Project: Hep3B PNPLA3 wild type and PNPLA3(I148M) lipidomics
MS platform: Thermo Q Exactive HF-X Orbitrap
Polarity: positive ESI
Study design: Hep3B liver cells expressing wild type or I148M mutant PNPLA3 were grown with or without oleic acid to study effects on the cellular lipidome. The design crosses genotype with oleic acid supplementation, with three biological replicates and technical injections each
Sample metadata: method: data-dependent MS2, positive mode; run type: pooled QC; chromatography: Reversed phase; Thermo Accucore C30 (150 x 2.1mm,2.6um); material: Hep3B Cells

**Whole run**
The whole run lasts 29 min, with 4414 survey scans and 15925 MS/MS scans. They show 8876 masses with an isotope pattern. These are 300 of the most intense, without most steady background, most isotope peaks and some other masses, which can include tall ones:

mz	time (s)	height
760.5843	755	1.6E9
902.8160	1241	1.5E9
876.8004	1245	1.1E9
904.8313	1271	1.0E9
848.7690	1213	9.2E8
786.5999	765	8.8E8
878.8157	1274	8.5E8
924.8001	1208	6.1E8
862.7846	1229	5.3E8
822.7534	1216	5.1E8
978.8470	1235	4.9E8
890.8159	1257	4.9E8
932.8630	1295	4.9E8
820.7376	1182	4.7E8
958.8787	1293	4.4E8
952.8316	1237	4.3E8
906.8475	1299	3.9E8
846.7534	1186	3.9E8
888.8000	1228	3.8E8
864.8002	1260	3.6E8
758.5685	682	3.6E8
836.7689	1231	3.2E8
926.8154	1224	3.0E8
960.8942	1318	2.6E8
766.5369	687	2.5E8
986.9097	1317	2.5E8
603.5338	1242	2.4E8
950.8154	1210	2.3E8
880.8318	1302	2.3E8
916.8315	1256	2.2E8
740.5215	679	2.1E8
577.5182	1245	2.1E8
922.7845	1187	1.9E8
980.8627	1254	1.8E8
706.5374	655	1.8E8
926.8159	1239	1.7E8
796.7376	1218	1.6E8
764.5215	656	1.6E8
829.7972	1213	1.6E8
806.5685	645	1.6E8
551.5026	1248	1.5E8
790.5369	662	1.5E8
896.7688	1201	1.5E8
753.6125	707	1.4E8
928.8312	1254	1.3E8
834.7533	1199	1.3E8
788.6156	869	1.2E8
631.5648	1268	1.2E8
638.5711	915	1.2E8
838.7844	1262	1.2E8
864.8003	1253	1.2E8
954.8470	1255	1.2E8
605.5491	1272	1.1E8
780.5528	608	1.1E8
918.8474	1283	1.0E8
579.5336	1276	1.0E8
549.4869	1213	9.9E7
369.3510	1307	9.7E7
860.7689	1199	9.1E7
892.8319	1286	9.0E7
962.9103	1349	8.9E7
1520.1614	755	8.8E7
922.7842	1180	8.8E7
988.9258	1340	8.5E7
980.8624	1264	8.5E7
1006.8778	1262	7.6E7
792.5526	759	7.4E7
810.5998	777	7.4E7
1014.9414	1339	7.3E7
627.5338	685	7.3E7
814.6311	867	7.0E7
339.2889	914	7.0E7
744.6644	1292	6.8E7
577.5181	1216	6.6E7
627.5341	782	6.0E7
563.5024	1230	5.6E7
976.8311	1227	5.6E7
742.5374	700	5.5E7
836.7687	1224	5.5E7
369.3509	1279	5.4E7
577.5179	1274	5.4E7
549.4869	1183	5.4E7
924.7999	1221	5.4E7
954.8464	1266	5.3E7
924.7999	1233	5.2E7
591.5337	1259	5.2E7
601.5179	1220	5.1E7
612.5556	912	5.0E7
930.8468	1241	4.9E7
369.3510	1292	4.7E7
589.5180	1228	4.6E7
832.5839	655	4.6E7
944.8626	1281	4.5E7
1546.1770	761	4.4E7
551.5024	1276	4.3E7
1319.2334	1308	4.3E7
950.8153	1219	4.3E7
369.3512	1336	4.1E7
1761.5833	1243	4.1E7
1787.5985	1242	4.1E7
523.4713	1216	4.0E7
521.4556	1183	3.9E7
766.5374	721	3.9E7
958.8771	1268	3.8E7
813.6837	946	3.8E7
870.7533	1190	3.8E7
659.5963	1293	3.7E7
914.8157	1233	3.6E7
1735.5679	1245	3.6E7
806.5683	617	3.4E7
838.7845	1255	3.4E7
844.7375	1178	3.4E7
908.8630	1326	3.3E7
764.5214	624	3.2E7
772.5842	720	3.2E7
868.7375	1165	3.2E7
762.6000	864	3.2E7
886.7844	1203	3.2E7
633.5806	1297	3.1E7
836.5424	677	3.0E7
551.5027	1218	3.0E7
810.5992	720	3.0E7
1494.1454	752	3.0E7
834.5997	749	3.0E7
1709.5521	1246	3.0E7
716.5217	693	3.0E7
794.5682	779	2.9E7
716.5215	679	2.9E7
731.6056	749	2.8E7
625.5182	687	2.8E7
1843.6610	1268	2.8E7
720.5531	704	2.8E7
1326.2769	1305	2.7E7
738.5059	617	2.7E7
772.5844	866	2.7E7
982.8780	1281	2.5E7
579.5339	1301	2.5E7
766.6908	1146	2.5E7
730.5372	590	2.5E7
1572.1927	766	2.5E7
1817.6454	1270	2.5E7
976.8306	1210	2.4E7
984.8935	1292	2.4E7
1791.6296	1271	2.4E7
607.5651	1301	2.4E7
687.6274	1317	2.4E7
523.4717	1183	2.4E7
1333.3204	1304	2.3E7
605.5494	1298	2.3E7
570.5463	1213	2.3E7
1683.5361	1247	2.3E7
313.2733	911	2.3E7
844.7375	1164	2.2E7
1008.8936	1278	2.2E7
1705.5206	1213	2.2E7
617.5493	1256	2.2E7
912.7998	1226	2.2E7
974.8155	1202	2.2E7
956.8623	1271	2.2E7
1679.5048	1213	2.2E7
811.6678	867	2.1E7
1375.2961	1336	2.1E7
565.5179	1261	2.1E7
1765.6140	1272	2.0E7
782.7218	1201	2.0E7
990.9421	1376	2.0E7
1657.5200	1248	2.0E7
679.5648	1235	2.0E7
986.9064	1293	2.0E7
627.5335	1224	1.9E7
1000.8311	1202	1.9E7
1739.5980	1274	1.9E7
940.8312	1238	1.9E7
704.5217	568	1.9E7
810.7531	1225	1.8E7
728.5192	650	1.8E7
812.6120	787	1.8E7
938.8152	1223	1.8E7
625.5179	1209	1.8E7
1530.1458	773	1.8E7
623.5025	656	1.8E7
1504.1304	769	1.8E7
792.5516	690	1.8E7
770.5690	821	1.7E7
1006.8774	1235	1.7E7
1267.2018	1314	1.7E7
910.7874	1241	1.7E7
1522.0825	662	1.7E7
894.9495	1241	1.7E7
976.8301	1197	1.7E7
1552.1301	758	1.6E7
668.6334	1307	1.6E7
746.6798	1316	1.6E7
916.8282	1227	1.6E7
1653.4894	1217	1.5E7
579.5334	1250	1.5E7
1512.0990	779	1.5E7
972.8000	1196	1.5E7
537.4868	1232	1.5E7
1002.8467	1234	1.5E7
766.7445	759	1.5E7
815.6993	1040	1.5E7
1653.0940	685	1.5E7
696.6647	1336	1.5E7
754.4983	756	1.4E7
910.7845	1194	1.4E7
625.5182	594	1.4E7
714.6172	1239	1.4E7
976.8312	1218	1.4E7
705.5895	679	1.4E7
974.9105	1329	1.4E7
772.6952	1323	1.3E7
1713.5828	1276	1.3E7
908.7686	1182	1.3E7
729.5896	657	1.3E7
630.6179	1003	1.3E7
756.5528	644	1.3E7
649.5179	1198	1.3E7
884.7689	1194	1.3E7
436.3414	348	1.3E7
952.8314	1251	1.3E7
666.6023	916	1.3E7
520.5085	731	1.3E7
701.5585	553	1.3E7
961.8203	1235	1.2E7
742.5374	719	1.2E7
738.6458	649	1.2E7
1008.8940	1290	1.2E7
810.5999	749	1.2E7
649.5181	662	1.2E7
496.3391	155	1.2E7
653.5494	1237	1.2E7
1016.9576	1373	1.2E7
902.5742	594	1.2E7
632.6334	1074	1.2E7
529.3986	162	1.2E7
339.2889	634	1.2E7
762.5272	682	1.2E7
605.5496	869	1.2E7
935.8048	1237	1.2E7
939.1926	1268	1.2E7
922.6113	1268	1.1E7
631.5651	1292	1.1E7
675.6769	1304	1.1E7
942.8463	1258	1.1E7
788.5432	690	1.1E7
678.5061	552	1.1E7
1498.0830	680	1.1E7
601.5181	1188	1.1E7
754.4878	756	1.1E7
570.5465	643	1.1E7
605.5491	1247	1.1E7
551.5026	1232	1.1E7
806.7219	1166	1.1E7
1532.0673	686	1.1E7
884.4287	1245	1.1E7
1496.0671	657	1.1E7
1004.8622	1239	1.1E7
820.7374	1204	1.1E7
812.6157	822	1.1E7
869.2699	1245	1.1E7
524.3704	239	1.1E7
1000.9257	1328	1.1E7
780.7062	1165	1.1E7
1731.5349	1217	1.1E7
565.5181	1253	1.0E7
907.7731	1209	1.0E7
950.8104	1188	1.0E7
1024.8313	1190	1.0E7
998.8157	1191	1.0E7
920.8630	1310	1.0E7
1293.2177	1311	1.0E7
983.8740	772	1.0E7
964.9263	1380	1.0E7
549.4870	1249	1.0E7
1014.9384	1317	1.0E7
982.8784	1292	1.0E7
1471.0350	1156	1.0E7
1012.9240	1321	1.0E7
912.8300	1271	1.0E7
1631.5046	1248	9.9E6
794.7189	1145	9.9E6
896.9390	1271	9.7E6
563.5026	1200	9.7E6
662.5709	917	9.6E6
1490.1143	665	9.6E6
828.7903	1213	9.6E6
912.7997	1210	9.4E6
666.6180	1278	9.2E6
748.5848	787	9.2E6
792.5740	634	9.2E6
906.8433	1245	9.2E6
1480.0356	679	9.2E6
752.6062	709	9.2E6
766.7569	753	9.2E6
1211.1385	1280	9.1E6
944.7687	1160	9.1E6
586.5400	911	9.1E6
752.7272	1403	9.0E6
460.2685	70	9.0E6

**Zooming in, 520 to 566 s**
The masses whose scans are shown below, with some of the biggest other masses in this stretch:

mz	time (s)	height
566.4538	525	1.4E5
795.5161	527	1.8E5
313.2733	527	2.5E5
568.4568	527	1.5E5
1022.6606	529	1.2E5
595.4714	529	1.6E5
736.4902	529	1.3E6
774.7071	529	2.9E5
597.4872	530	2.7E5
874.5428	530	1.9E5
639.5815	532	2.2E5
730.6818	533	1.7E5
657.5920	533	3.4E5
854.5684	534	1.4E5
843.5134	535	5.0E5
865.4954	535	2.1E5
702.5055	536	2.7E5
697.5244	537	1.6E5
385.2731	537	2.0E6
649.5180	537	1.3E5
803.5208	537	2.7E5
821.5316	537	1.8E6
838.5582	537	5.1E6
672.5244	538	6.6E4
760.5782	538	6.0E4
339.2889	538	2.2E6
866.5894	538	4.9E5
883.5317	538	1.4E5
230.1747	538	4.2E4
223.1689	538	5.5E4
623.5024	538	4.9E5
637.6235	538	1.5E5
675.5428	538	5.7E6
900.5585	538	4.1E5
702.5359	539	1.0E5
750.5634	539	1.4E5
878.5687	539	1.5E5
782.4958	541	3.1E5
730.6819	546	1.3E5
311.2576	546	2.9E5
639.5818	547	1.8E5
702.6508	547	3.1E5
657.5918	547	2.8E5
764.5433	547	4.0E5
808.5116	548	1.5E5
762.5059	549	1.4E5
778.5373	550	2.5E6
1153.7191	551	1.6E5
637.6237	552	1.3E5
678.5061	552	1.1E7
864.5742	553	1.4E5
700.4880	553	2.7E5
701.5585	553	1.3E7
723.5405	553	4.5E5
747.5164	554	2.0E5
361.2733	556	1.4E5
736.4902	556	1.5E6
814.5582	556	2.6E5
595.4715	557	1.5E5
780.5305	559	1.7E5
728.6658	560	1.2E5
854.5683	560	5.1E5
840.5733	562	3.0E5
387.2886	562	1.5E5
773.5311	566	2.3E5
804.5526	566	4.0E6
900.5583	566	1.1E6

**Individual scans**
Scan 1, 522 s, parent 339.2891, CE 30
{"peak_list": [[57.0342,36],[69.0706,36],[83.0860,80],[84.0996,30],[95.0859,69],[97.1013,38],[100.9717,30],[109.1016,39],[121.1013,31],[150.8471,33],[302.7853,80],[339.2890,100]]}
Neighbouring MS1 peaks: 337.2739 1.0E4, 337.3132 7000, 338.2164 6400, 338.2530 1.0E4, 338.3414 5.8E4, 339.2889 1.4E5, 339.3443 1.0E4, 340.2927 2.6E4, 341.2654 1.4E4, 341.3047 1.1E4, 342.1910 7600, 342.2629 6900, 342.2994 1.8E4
Composition C21H39O3+; not identified further. (p = 0.97).
Peaks: m/z 339.2890 C21H39O3+ precursor; m/z 121.1013 C9H13+; m/z 109.1016 C8H13+; m/z 97.1013 C7H13+; m/z 95.0859 C7H11+; m/z 83.0860 C6H11+; m/z 69.0706 C5H9+; m/z 57.0342 C3H5O+

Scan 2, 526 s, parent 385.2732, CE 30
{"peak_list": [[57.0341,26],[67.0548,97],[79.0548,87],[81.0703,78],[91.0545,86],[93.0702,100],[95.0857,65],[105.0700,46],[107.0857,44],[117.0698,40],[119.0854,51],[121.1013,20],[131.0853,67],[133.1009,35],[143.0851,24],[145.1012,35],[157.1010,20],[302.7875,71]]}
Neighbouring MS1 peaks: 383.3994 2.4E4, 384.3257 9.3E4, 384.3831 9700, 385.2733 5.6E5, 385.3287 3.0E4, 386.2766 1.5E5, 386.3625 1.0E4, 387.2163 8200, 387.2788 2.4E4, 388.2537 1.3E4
Composition C25H37O3+; not identified further. (p = 0.99).
Peaks: m/z 157.1010 C12H13+; m/z 145.1012 C11H13+; m/z 143.0851 C11H11+; m/z 133.1009 C10H13+; m/z 131.0853 C10H11+; m/z 121.1013 C9H13+; m/z 119.0854 C9H11+; m/z 117.0698 C9H9+; m/z 107.0857 C8H11+; m/z 105.0700 C8H9+; m/z 95.0857 C7H11+; m/z 93.0702 C7H9+; m/z 91.0545 C7H7+; m/z 81.0703 C6H9+; m/z 79.0548 C6H7+; m/z 67.0548 C5H7+; m/z 57.0341 C3H5O+

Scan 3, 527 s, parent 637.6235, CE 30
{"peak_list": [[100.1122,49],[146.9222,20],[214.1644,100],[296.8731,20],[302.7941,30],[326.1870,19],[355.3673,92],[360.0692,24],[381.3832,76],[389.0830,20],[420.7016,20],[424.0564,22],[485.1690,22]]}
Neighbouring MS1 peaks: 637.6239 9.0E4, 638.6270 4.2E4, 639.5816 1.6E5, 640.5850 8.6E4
Best ion formula, uncertain: C40H81N2O3+. The call may need more than this one scan. Some main peaks are unassigned, so the spectrum may be mixed.

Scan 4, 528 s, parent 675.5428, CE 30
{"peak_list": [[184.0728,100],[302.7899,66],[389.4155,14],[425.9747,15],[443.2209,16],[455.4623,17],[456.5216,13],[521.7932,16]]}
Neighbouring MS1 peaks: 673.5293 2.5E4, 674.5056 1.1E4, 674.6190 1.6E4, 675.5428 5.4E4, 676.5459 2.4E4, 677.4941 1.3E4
[M+H]+ of SM 32:1;O2, C37H75N2O6P (rule-based lipid annotation).
Peaks: m/z 389.4155 C28H53+; m/z 184.0728 C5H15NO4P+

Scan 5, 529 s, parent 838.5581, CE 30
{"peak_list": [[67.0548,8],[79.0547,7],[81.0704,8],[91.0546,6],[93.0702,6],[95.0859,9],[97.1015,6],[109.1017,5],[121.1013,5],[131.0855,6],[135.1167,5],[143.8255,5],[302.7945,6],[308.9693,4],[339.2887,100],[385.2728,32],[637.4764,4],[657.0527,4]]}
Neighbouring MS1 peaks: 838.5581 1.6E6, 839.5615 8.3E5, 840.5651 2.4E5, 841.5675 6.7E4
Composition C46H81NO10P+; not identified further.

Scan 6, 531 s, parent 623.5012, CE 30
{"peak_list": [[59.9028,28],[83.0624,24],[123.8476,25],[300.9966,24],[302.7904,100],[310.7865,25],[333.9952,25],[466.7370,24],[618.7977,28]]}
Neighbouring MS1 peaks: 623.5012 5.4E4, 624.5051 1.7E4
Reads as inorganic or metal-containing ion. (p = 0.65)

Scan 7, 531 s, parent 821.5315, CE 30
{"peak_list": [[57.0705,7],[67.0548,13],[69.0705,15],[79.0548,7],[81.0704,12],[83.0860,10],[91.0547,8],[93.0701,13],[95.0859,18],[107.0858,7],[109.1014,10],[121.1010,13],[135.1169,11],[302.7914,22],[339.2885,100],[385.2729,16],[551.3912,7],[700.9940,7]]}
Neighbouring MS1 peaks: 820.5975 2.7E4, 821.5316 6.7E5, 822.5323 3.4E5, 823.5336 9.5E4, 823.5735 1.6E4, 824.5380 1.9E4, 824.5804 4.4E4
Appears at about the same time as scan 5, and together they fit one molecule, C46H77O10P, as [M+NH4]+ there and [M+H]+ here. That would make the ion C46H78O10P+.

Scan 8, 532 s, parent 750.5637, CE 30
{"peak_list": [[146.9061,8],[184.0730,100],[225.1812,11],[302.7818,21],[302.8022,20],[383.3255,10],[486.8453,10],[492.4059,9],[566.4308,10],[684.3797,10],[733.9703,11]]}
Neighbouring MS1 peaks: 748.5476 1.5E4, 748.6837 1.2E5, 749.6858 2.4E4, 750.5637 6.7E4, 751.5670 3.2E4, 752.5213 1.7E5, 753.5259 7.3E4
Tentatively the lipid PS O-34:0 (C40H80NO9P, [M+H]+). (p = 0.51).
Peaks: m/z 184.0730 C5H15NO4P+

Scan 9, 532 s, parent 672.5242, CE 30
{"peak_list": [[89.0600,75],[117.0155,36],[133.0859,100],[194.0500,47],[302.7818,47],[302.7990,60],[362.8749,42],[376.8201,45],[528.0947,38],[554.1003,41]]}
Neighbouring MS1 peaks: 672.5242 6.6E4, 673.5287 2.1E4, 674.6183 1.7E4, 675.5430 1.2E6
Best ion formula, uncertain: C34H74NO11+. Some main peaks are unassigned, so the spectrum may be mixed.

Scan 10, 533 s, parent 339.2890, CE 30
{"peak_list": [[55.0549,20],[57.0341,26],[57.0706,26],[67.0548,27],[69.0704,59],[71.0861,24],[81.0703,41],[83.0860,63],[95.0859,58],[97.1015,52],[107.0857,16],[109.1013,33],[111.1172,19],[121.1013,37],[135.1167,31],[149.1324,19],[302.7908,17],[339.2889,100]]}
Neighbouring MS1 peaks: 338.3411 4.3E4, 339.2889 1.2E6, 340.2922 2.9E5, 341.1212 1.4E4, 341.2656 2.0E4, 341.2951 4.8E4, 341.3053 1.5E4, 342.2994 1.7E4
Composition C21H39O3+; not identified further. (p = 1.00). Class: Glycerolipids.
Peaks: m/z 339.2889 C21H39O3+ precursor; m/z 149.1324 C11H17+; m/z 135.1167 C10H15+; m/z 121.1013 C9H13+; m/z 111.1172 C8H15+; m/z 109.1013 C8H13+; m/z 107.0857 C8H11+; m/z 97.1015 C7H13+; m/z 95.0859 C7H11+; m/z 83.0860 C6H11+; m/z 81.0703 C6H9+; m/z 71.0861 C5H11+; m/z 69.0704 C5H9+; m/z 67.0548 C5H7+; m/z 57.0706 C4H9+; m/z 57.0341 C3H5O+; m/z 55.0549 C4H7+

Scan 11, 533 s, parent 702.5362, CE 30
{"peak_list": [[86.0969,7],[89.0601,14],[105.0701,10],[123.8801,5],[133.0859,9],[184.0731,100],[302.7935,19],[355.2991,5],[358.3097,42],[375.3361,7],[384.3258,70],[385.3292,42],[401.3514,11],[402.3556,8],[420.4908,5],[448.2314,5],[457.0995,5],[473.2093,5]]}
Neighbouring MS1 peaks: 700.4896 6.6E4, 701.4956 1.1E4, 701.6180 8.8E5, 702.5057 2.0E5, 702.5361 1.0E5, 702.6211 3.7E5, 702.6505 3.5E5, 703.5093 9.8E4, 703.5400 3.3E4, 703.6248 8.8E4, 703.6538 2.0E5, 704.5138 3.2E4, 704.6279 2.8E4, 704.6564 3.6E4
No confident formula. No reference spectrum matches. The spectrum may be mixed.

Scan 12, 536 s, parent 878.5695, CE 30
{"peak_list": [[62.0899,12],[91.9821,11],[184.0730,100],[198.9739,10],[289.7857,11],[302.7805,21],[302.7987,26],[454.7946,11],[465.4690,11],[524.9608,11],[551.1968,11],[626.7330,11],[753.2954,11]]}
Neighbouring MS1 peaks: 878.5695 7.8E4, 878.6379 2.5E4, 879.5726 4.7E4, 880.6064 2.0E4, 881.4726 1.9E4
[M+H]+ of PC 44:12, C52H80NO8P (rule-based lipid annotation).
Peaks: m/z 465.4690 C31H61O2+; m/z 184.0730 C5H15NO4P+

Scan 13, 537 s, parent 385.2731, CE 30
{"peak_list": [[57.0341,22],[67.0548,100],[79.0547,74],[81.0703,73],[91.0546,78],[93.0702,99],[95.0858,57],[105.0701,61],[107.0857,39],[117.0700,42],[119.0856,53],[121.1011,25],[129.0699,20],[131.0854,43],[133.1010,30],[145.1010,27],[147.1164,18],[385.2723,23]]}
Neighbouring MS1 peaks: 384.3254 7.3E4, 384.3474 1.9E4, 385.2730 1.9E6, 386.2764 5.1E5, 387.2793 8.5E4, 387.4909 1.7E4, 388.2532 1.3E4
Comes out with scan 5, which has this ion among its fragments, so it may be a piece broken off in the ion source. From this scan alone: Composition C25H37O3+; not identified further. (p = 0.99).
Peaks: m/z 385.2723 C25H37O3+ precursor; m/z 147.1164 C11H15+; m/z 145.1010 C11H13+; m/z 133.1010 C10H13+; m/z 131.0854 C10H11+; m/z 129.0699 C10H9+; m/z 121.1011 C9H13+; m/z 119.0856 C9H11+; m/z 117.0700 C9H9+; m/z 107.0857 C8H11+; m/z 105.0701 C8H9+; m/z 95.0858 C7H11+; m/z 93.0702 C7H9+; m/z 91.0546 C7H7+; m/z 81.0703 C6H9+; m/z 79.0547 C6H7+; m/z 67.0548 C5H7+; m/z 57.0341 C3H5O+

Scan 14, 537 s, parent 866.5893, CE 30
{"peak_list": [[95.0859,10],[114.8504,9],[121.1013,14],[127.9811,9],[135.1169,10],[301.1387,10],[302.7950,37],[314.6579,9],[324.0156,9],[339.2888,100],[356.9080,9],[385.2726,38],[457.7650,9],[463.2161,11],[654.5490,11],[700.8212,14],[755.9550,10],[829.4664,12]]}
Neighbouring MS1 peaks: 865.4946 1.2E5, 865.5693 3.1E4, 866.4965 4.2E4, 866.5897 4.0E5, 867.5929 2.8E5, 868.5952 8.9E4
Best ion formula, uncertain: C48H85NO10P+.

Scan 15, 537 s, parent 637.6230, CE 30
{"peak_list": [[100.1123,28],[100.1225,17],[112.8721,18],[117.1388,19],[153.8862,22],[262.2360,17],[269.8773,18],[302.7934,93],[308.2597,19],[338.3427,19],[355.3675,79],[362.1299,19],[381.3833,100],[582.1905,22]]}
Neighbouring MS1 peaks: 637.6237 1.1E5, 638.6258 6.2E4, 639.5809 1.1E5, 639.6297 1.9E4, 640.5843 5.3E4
Best ion formula, uncertain: C40H81N2O3+. The call may need more than this one scan.

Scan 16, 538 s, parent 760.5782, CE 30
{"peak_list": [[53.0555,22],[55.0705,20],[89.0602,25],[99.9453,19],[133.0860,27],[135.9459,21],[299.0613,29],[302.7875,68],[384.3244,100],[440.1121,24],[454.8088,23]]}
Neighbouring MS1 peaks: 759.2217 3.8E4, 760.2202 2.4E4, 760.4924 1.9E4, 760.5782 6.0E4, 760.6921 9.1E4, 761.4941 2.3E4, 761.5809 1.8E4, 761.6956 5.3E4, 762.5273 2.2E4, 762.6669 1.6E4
No confident formula. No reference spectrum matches. The spectrum may be mixed.

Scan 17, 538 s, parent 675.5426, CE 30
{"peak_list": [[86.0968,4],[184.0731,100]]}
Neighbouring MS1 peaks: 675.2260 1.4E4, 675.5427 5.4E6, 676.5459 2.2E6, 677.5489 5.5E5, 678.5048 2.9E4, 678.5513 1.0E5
Likely formula C37H75N2O6P ([M+H]+, ion C37H76N2O6P+). (p = 0.96).
Peaks: m/z 184.0731 C5H15NO4P+

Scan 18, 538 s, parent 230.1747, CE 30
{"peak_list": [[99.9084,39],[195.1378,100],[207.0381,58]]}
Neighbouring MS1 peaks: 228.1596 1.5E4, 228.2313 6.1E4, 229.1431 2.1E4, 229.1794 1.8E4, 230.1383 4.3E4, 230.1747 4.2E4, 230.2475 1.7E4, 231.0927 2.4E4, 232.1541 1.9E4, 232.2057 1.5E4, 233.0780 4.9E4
Best ion formula, uncertain: C12H24NO3+. (p = 0.90) The spectrum may be mixed.
Peaks: m/z 195.1378 C12H19O2+

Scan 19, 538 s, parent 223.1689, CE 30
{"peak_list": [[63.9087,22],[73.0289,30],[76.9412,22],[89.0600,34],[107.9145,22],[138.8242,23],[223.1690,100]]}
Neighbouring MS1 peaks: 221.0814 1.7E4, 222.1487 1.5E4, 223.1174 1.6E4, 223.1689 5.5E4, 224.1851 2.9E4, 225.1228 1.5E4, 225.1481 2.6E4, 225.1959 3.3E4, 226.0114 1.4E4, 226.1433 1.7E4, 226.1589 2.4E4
Best ion formula, uncertain: C14H23O2+.

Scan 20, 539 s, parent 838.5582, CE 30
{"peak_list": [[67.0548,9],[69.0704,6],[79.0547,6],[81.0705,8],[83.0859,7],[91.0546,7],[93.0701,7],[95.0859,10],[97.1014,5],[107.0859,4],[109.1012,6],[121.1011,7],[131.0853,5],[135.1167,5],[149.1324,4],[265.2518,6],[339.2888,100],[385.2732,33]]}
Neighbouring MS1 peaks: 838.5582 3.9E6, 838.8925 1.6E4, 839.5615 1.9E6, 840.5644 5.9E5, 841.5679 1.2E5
Composition C46H81NO10P+; not identified further.

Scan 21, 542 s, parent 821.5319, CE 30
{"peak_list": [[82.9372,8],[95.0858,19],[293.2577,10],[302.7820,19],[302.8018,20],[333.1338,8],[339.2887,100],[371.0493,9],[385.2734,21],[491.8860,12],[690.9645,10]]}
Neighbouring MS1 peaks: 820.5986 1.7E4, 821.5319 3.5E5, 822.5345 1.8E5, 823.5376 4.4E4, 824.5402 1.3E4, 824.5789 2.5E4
This mass peaks at the same time as that of scan 5, and together they fit one molecule, C46H77O10P, as [M+NH4]+ there and [M+H]+ here. So this ion is probably C46H78O10P+.

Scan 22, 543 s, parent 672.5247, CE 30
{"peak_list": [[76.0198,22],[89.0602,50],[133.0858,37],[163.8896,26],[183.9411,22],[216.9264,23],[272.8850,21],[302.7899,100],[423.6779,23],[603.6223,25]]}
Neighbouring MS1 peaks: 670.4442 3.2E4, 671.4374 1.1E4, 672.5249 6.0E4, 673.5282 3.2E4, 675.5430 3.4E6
Best ion formula, uncertain: C34H74NO11+. Some main peaks are unassigned, so the spectrum may be mixed.

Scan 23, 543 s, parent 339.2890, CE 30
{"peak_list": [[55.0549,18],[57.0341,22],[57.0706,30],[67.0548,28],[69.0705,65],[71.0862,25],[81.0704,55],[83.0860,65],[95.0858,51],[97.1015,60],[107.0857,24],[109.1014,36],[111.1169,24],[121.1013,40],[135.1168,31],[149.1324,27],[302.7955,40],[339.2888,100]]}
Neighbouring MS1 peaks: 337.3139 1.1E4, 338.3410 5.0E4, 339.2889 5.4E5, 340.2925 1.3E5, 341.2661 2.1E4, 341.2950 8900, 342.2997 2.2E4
Composition C21H39O3+; not identified further. (p = 1.00). Class: Glycerolipids.
Peaks: m/z 339.2888 C21H39O3+ precursor; m/z 149.1324 C11H17+; m/z 135.1168 C10H15+; m/z 121.1013 C9H13+; m/z 111.1169 C8H15+; m/z 109.1014 C8H13+; m/z 107.0857 C8H11+; m/z 97.1015 C7H13+; m/z 95.0858 C7H11+; m/z 83.0860 C6H11+; m/z 81.0704 C6H9+; m/z 71.0862 C5H11+; m/z 69.0705 C5H9+; m/z 67.0548 C5H7+; m/z 57.0706 C4H9+; m/z 57.0341 C3H5O+; m/z 55.0549 C4H7+

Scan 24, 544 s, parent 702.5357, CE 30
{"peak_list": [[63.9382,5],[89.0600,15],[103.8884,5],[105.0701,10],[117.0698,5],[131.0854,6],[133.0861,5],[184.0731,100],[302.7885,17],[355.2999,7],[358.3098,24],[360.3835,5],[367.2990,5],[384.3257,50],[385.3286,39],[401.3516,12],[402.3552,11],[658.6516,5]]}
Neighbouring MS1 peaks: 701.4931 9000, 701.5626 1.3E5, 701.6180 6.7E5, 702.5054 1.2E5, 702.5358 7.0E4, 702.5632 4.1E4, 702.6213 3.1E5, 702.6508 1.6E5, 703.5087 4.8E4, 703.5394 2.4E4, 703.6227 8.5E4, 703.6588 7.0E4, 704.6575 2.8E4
No confident formula. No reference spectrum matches. The spectrum may be mixed.

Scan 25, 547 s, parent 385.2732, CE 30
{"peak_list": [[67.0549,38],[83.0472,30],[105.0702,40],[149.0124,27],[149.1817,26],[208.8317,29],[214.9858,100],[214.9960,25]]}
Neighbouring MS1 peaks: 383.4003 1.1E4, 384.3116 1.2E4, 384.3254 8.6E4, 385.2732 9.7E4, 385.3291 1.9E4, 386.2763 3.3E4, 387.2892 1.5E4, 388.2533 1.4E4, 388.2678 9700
This mass peaks at the same time as that of scan 5, which has this ion among its fragments, so it may be a piece broken off in the ion source. Without that clue: Composition C25H37O3+; not identified further. This scan alone may not settle the call. Some main peaks are unassigned, so the spectrum may be mixed.

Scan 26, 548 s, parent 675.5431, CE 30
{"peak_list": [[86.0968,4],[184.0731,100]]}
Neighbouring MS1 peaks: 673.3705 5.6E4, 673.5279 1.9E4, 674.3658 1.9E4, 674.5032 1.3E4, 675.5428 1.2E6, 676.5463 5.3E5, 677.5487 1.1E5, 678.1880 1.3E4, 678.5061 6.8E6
Lipid: SM 32:1;O2 (C37H75N2O6P, [M+H]+).
Peaks: m/z 184.0731 C5H15NO4P+

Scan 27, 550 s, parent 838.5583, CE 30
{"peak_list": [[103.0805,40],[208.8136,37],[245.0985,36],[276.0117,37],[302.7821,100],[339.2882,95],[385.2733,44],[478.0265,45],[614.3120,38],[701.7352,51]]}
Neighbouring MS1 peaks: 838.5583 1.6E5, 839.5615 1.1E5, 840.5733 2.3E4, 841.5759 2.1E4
Best ion formula, uncertain: C46H81NO10P+. Some main peaks are unassigned, so the spectrum may be mixed.

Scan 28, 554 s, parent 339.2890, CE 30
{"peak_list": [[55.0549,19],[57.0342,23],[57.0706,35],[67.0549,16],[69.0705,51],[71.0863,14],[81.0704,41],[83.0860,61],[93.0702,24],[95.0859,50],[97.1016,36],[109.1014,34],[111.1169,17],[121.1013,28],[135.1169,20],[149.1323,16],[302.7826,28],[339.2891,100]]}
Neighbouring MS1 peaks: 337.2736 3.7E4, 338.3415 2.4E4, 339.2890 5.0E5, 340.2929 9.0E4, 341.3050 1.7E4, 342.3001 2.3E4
Composition C21H39O3+; not identified further. (p = 1.00).
Peaks: m/z 339.2891 C21H39O3+ precursor; m/z 149.1323 C11H17+; m/z 135.1169 C10H15+; m/z 121.1013 C9H13+; m/z 111.1169 C8H15+; m/z 109.1014 C8H13+; m/z 97.1016 C7H13+; m/z 95.0859 C7H11+; m/z 93.0702 C7H9+; m/z 83.0860 C6H11+; m/z 81.0704 C6H9+; m/z 71.0863 C5H11+; m/z 69.0705 C5H9+; m/z 67.0549 C5H7+; m/z 57.0706 C4H9+; m/z 57.0342 C3H5O+; m/z 55.0549 C4H7+

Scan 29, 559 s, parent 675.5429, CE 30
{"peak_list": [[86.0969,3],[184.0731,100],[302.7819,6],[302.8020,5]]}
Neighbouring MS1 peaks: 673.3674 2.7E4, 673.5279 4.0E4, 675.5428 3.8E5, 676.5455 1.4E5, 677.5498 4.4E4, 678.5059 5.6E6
Lipid: SM 32:1;O2 (C37H75N2O6P, [M+H]+).
Peaks: m/z 184.0731 C5H15NO4P+

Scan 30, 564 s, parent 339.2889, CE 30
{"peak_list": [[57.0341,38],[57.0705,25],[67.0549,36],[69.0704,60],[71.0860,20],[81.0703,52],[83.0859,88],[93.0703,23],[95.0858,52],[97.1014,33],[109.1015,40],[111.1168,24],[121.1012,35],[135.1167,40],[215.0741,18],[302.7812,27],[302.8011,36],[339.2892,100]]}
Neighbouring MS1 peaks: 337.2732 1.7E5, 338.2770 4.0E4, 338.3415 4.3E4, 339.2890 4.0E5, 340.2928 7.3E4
Composition C21H39O3+; not identified further. (p = 1.00). Class: Glycerolipids. Possibly formed in the source.
Peaks: m/z 339.2892 C21H39O3+ precursor; m/z 135.1167 C10H15+; m/z 121.1012 C9H13+; m/z 111.1168 C8H15+; m/z 109.1015 C8H13+; m/z 97.1014 C7H13+; m/z 95.0858 C7H11+; m/z 93.0703 C7H9+; m/z 83.0859 C6H11+; m/z 81.0703 C6H9+; m/z 71.0860 C5H11+; m/z 69.0704 C5H9+; m/z 67.0549 C5H7+; m/z 57.0705 C4H9+; m/z 57.0341 C3H5O+

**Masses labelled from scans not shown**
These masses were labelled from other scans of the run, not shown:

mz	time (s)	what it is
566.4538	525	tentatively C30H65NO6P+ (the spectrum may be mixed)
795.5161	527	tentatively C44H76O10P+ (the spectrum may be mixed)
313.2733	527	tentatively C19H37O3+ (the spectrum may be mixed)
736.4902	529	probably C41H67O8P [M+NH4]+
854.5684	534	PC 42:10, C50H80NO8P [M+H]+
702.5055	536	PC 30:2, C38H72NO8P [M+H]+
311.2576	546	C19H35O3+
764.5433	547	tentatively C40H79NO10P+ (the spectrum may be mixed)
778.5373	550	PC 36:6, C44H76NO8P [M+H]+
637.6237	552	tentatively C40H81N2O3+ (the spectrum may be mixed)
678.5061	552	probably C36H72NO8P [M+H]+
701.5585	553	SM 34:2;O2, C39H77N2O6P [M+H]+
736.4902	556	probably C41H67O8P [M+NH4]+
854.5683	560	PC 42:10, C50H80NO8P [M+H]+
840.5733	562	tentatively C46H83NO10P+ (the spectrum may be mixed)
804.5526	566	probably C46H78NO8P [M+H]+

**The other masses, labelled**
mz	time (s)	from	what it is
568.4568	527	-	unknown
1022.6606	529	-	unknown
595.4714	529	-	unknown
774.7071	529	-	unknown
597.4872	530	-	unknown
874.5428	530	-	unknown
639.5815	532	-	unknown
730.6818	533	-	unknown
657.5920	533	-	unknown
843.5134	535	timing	probably [M+Na]+ of the molecule that gives 838.5582 (C46H77O10P)
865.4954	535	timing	probably [M+2Na-H]+ of the molecule that gives 838.5582 (C46H77O10P)
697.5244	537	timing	probably [M+Na]+ of the molecule that gives 675.5428 (SM 32:1;O2)
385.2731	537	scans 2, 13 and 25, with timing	C25H37O3+, probably an in-source fragment of the molecule that gives 838.5582 (C46H77O10P)
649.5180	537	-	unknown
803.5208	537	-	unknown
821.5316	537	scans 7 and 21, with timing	probably [M+H]+ of the molecule that gives 838.5582 (C46H77O10P)
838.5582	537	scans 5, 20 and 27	probably C46H81NO10P+, which with 821.5316, 843.5134, 865.4954 and 385.2731 fits [M+NH4]+ of C46H77O10P
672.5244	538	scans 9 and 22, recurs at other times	tentatively C34H74NO11+ (the spectrum may be mixed) (perhaps background, or a peak's tail)
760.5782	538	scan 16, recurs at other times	unknown (perhaps background, or a peak's tail)
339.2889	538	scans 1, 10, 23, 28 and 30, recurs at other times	C21H39O3+ (perhaps background, or a peak's tail)
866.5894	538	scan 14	tentatively C48H85NO10P+
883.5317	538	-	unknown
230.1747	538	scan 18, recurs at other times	tentatively C12H24NO3+ (the spectrum may be mixed) (perhaps background, or a peak's tail)
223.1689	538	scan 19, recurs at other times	tentatively C14H23O2+ (perhaps background, or a peak's tail)
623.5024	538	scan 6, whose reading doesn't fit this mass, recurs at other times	unknown (perhaps background, or a peak's tail)
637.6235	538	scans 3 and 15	tentatively C40H81N2O3+ (the spectrum may be mixed)
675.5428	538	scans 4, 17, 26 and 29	SM 32:1;O2, C37H75N2O6P [M+H]+
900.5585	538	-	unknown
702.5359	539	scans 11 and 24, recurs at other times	unknown (perhaps background, or a peak's tail)
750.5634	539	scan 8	tentatively PS O-34:0, C40H80NO9P [M+H]+
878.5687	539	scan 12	PC 44:12, C52H80NO8P [M+H]+
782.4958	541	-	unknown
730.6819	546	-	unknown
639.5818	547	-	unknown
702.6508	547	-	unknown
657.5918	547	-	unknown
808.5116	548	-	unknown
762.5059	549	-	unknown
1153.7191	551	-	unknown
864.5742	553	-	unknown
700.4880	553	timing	probably [M+Na]+ of the molecule that gives 678.5061 (C36H72NO8P)
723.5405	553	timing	probably [M+Na]+ of the molecule that gives 701.5585 (SM 34:2;O2)
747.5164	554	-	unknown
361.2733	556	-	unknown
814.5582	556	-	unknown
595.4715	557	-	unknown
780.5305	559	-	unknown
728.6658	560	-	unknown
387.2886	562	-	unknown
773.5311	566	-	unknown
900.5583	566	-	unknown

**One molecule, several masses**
- At 537 s, 5 masses probably come from one molecule, C46H77O10P: 838.5582 [M+NH4]+, 821.5316 [M+H]+, 843.5134 [M+Na]+, 865.4954 [M+2Na-H]+ and 385.2731 fragment.
- At 538 s, 2 masses probably come from one molecule, SM 32:1;O2 (C37H75N2O6P): 675.5428 [M+H]+ and 697.5244 [M+Na]+.
- At 552 s, 2 masses probably come from one molecule, C36H72NO8P: 678.5061 [M+H]+ and 700.4880 [M+Na]+.
- At 553 s, 2 masses probably come from one molecule, SM 34:2;O2 (C39H77N2O6P): 701.5585 [M+H]+ and 723.5405 [M+Na]+.